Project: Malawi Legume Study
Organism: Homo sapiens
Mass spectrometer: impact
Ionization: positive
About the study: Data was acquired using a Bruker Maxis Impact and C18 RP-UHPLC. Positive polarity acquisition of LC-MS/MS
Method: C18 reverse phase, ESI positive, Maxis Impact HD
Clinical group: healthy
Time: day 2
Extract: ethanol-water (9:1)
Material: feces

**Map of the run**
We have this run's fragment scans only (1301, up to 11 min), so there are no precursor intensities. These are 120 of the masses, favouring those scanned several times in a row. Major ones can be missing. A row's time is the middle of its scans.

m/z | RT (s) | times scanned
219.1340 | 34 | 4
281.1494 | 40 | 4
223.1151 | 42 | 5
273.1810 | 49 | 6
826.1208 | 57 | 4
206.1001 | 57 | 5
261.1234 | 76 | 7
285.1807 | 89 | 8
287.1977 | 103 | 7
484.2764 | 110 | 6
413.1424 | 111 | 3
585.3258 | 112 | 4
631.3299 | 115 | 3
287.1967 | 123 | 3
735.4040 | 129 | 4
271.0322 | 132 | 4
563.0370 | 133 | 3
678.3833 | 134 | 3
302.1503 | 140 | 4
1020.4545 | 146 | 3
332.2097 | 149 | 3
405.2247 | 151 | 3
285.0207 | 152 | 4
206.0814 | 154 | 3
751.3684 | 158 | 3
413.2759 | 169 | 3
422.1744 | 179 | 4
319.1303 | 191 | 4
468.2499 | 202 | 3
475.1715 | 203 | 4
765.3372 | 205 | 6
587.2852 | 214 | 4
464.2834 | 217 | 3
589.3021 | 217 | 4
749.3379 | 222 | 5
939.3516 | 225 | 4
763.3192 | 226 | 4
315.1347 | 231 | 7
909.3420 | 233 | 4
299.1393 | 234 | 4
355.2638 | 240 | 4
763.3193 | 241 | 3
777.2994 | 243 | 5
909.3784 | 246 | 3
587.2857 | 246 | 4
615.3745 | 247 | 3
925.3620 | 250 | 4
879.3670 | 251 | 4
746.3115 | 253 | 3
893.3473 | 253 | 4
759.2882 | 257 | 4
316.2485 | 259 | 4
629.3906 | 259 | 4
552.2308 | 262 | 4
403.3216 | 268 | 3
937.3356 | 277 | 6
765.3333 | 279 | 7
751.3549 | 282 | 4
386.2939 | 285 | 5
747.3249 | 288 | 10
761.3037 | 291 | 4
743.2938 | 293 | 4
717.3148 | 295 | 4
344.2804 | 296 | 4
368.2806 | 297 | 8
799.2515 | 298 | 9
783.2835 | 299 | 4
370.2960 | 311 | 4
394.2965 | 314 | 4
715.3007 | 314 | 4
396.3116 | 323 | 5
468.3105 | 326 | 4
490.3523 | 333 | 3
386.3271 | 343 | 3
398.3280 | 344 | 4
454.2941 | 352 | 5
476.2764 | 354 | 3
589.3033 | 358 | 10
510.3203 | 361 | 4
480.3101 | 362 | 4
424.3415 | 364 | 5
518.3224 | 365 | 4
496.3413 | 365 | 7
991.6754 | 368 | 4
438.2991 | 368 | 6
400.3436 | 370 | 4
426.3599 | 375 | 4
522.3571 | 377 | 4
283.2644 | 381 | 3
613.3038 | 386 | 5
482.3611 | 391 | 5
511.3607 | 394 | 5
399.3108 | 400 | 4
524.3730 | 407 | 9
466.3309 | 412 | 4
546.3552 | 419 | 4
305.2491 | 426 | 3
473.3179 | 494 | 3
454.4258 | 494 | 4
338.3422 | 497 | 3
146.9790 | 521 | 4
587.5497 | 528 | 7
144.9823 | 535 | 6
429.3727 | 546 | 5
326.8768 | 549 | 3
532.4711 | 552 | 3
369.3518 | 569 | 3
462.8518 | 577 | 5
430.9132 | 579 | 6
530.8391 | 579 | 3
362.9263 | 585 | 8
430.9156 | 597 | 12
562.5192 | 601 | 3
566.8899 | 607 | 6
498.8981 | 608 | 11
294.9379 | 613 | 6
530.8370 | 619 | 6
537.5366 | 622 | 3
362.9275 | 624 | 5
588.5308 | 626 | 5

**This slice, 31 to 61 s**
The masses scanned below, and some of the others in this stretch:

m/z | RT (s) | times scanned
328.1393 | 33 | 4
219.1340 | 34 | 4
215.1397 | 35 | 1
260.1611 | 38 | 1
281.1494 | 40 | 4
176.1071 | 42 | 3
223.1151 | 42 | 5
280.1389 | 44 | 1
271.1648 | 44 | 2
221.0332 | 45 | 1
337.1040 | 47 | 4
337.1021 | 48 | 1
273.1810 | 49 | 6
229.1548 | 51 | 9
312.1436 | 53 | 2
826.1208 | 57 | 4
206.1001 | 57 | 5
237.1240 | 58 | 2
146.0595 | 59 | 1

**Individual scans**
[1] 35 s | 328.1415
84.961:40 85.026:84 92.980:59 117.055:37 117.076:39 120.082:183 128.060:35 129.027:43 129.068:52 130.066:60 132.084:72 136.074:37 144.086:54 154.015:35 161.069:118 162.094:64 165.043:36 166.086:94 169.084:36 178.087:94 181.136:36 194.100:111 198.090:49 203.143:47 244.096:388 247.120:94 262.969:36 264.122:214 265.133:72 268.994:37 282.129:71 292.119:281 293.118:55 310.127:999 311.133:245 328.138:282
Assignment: Ion formula probably C15H22NO7+. (p = 0.60).
Peaks: 328.138 = C15H22NO7+ (precursor); 310.127 = C15H20NO6+; 292.119 = C15H18NO5+; 264.122 = C14H18NO4+; 244.096 = C14H14NO3+; 203.143 = C14H19O+; 178.087 = C10H12NO2+; 166.086 = C9H12NO2+; 130.066 = C9H8N+
Ranked candidates for C15H21NO7 [M+H]+: O=CC(NC(Cc1ccccc1)C(=O)O)C(O)C(O)C(O)CO (14%); something else (86%)

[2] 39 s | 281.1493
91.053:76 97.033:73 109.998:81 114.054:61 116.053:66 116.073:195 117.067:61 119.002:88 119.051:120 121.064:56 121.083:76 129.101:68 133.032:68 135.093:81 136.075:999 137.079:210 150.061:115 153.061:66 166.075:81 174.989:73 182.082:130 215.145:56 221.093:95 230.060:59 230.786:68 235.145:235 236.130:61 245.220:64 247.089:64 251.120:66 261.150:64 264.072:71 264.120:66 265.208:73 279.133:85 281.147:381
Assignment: [M+H]+ of C14H20N2O4; a weak lead is Tyrosyl-Valine, CC(C)C(NC(=O)C(N)Cc1ccc(O)cc1)C(=O)O or something close to it. (p = 0.58). Class: Carboxylic acids and derivatives.
Peaks: 281.147 = C14H21N2O4+ (precursor); 235.145 = C13H19N2O2+; 221.093 = C11H13N2O3+; 182.082 = C9H12NO3+; 136.075 = C8H10NO+; 121.064 = C8H9O+; 117.067 = C4H9N2O2+; 114.054 = C5H8NO2+; 91.053 = C7H7+
Ranked candidates for C14H20N2O4 [M+H]+: Tyrosyl-Valine, CC(C)C(NC(=O)C(N)Cc1ccc(O)cc1)C(=O)O (32%); something else (68%)

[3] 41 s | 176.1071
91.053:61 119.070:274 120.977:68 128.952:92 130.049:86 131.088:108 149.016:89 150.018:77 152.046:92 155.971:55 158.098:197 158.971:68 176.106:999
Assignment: Ion formula probably C11H14NO+.

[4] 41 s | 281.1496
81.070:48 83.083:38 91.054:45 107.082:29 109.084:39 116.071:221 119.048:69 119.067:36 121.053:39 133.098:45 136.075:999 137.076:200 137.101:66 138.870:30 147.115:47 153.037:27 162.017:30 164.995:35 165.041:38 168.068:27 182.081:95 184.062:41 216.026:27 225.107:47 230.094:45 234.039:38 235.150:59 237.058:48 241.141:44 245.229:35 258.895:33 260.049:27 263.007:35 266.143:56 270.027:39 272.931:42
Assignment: [M+H]+ of C14H20N2O4; a weak lead is Tyrosyl-Valine, CC(C)C(NC(=O)C(N)Cc1ccc(O)cc1)C(=O)O or something close to it. (p = 0.50). Class: Carboxylic acids and derivatives.
Peaks: 182.081 = C9H12NO3+; 136.075 = C8H10NO+; 133.098 = C5H13N2O2+; 119.048 = C8H7O+; 116.071 = C5H10NO2+; 91.054 = C7H7+; 81.070 = C6H9+
Ranked candidates for C14H20N2O4 [M+H]+: Tyrosyl-Valine, CC(C)C(NC(=O)C(N)Cc1ccc(O)cc1)C(=O)O (10%); something else (90%)

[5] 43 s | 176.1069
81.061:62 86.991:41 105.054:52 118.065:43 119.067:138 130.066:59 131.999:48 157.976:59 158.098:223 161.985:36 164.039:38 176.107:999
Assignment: C11H14NO+; most likely C11H13NO as [M+H]+. No structure assigned.

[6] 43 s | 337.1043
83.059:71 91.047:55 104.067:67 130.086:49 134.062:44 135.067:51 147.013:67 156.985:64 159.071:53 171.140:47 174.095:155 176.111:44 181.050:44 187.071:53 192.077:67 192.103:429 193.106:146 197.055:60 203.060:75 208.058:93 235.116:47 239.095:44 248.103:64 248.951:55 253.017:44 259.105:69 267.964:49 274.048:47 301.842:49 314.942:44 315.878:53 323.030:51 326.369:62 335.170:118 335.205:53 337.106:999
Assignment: Ion formula probably C18H18NaO5+. This ion alone may not settle the call.

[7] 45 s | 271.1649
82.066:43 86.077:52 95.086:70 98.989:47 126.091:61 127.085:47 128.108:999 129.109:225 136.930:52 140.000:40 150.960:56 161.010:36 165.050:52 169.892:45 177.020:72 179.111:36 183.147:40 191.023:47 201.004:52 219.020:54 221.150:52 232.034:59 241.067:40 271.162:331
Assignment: C13H23N2O4+; most likely C13H22N2O4 as [M+H]+. No structure assigned. A better scan would help confirm this. (p = 0.77).
Peaks: 271.162 = C13H23N2O4+ (precursor); 221.150 = C9H21N2O4+; 128.108 = C7H14NO+; 126.091 = C7H12NO+; 95.086 = C7H11+; 82.066 = C5H8N+

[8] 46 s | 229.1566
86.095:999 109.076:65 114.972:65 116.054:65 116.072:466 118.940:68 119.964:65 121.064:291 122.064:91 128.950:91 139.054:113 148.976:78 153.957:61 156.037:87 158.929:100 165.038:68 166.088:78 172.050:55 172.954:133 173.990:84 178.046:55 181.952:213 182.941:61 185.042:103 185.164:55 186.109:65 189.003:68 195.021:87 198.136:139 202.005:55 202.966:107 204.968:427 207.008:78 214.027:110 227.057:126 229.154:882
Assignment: C11H21N2O3+; most likely C11H20N2O3 as [M+H]+. No structure assigned. (p = 0.83). Class: Carboxylic acids and derivatives. A better scan would help confirm this.
Peaks: 229.154 = C11H21N2O3+ (precursor); 185.164 = C10H21N2O+; 121.064 = C8H9O+; 116.072 = C5H10NO2+; 109.076 = C6H9N2+; 86.095 = C5H12N+
Ranked candidates for C11H20N2O3 [M+H]+: H-Ile-Pro-OH, CCC(C)C(N)C(=O)N1CCCC1C(=O)O (11%); Leucylproline, CC(C)CC(N)C(=O)N1CCCC1C(=O)O (8%); something else (81%)

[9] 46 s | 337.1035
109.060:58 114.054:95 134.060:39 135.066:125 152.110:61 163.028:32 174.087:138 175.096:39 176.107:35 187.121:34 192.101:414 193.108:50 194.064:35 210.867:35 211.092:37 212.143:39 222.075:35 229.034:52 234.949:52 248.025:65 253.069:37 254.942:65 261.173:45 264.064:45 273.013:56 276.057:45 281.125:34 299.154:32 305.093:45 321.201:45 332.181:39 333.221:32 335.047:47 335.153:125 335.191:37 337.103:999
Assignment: Ion formula probably C18H18NaO5+. This ion alone may not settle the call.

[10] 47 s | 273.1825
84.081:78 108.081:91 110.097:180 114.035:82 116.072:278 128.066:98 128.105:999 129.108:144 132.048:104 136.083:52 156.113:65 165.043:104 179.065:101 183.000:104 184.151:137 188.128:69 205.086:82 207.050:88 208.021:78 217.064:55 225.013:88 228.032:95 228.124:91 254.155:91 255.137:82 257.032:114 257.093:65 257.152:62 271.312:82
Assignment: Ion formula probably C13H25N2O4+. A better scan would help confirm this. Much of the strong signal is not assigned to this ion.

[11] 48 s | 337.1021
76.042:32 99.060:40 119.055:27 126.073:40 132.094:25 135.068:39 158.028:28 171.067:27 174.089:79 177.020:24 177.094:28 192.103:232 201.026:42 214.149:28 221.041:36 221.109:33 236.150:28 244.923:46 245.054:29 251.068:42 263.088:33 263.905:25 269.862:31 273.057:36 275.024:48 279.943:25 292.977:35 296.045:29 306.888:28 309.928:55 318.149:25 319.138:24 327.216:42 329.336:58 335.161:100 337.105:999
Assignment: Ion formula probably C18H18NaO5+. This ion alone may not settle the call.

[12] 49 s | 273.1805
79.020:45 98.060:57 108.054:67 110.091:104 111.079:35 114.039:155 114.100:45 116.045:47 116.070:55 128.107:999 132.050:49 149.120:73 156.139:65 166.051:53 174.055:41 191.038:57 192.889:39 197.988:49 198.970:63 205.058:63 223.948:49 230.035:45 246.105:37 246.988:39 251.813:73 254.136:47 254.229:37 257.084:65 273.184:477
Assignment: C13H25N2O4+; most likely C13H24N2O4 as [M+H]+. No structure assigned. (p = 0.85).
Peaks: 273.184 = C13H25N2O4+ (precursor); 156.139 = C9H18NO+; 128.107 = C7H14NO+; 116.070 = C5H10NO2+; 98.060 = C5H8NO+

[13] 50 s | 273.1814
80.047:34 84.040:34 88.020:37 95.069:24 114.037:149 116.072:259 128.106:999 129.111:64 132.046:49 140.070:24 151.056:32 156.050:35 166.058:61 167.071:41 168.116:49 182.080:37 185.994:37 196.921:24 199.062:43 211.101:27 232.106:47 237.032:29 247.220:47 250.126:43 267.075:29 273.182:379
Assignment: C13H25N2O4+; most likely C13H24N2O4 as [M+H]+. No structure assigned. (p = 0.83). Class: Carboxylic acids and derivatives.
Peaks: 273.182 = C13H25N2O4+ (precursor); 132.046 = C8H6NO+; 128.106 = C7H14NO+; 116.072 = C5H10NO2+

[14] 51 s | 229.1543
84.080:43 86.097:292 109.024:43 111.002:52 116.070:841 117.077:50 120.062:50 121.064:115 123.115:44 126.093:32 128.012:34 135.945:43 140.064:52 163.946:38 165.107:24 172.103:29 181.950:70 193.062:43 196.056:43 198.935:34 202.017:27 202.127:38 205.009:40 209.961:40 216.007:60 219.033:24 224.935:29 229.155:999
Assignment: C11H21N2O3+; most likely C11H20N2O3 as [M+H]+. No structure assigned. (p = 0.93). Class: Carboxylic acids and derivatives. A better scan would help confirm this.
Peaks: 229.155 = C11H21N2O3+ (precursor); 121.064 = C8H9O+; 116.070 = C5H10NO2+; 86.097 = C5H12N+; 84.080 = C5H10N+
Ranked candidates for C11H20N2O3 [M+H]+: H-Ile-Pro-OH, CCC(C)C(N)C(=O)N1CCCC1C(=O)O (9%); Leucylproline, CC(C)CC(N)C(=O)N1CCCC1C(=O)O (7%); something else (84%)

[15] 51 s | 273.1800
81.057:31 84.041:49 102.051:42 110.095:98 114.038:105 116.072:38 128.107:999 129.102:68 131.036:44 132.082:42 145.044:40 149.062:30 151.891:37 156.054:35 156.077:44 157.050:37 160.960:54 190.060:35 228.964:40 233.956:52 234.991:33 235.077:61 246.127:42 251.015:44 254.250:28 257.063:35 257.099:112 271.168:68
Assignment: C13H25N2O4+; most likely C13H24N2O4 as [M+H]+. No structure assigned. A better scan would help confirm this. (p = 0.83).
Peaks: 132.082 = C9H10N+; 129.102 = C6H13N2O+; 128.107 = C7H14NO+

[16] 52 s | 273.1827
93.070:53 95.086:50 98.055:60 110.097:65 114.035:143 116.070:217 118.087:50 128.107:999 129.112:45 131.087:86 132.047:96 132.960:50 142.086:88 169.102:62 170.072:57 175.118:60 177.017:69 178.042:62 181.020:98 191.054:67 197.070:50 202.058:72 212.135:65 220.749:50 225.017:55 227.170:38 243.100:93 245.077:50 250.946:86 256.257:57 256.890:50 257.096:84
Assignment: C13H25N2O4+; most likely C13H24N2O4 as [M+H]+. No structure assigned. A better scan would help confirm this. (p = 0.79).
Peaks: 142.086 = C7H12NO2+; 128.107 = C7H14NO+; 118.087 = C5H12NO2+; 116.070 = C5H10NO2+; 110.097 = C7H12N+; 95.086 = C7H11+; 93.070 = C7H9+

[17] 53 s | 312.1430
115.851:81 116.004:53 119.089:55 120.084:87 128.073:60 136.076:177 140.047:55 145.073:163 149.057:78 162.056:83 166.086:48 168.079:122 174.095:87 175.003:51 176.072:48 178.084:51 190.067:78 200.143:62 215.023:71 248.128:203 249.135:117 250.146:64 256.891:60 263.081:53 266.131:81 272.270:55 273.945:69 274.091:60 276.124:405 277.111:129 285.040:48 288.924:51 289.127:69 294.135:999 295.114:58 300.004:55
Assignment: Ion formula probably C15H22NO6+. (p = 0.72).
Peaks: 294.135 = C15H20NO5+; 276.124 = C15H18NO4+; 248.128 = C14H18NO3+; 200.143 = C14H18N+; 168.079 = C12H10N+; 166.086 = C9H12NO2+; 136.076 = C8H10NO+

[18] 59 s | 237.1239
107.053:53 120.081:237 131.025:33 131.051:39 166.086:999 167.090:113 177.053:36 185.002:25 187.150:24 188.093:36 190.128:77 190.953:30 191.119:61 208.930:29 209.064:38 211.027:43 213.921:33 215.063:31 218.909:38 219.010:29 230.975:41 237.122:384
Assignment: [M+H]+ of C12H16N2O3; a weak lead is Ala-phe, CC(N)C(=O)NC(Cc1ccccc1)C(=O)O or something close to it. A better scan would help confirm this. (p = 0.54).
Peaks: 237.122 = C12H17N2O3+ (precursor); 191.119 = C11H15N2O+; 166.086 = C9H12NO2+; 120.081 = C8H10N+
Ranked candidates for C12H16N2O3 [M+H]+: Ala-phe, CC(N)C(=O)NC(Cc1ccccc1)C(=O)O (26%); beta-Ala-Phe, NCCC(=O)NC(Cc1ccccc1)C(=O)O (11%); something else (63%)

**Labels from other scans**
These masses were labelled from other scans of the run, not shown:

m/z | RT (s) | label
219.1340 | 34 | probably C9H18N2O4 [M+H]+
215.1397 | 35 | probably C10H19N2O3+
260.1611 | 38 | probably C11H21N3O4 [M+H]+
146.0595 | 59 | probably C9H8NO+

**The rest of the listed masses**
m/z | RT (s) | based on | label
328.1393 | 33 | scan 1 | tentatively C15H22NO7+
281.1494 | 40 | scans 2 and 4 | tentatively Tyrosyl-Valine or an isomer, C14H20N2O4 [M+H]+
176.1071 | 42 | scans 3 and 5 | probably C11H13NO [M+H]+
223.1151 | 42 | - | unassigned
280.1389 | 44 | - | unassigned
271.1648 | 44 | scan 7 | probably C13H22N2O4 [M+H]+
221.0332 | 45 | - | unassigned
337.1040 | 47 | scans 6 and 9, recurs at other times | tentatively C18H18NaO5+ (perhaps background, or a peak's tail)
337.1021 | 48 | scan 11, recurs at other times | tentatively C18H18NaO5+ (perhaps background, or a peak's tail)
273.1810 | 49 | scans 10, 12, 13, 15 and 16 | probably C13H24N2O4 [M+H]+
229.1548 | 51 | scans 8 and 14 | probably C11H20N2O3 [M+H]+
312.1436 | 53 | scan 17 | tentatively C15H22NO6+
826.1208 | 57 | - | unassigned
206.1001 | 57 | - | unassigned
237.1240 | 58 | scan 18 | tentatively Ala-phe or an isomer, C12H16N2O3 [M+H]+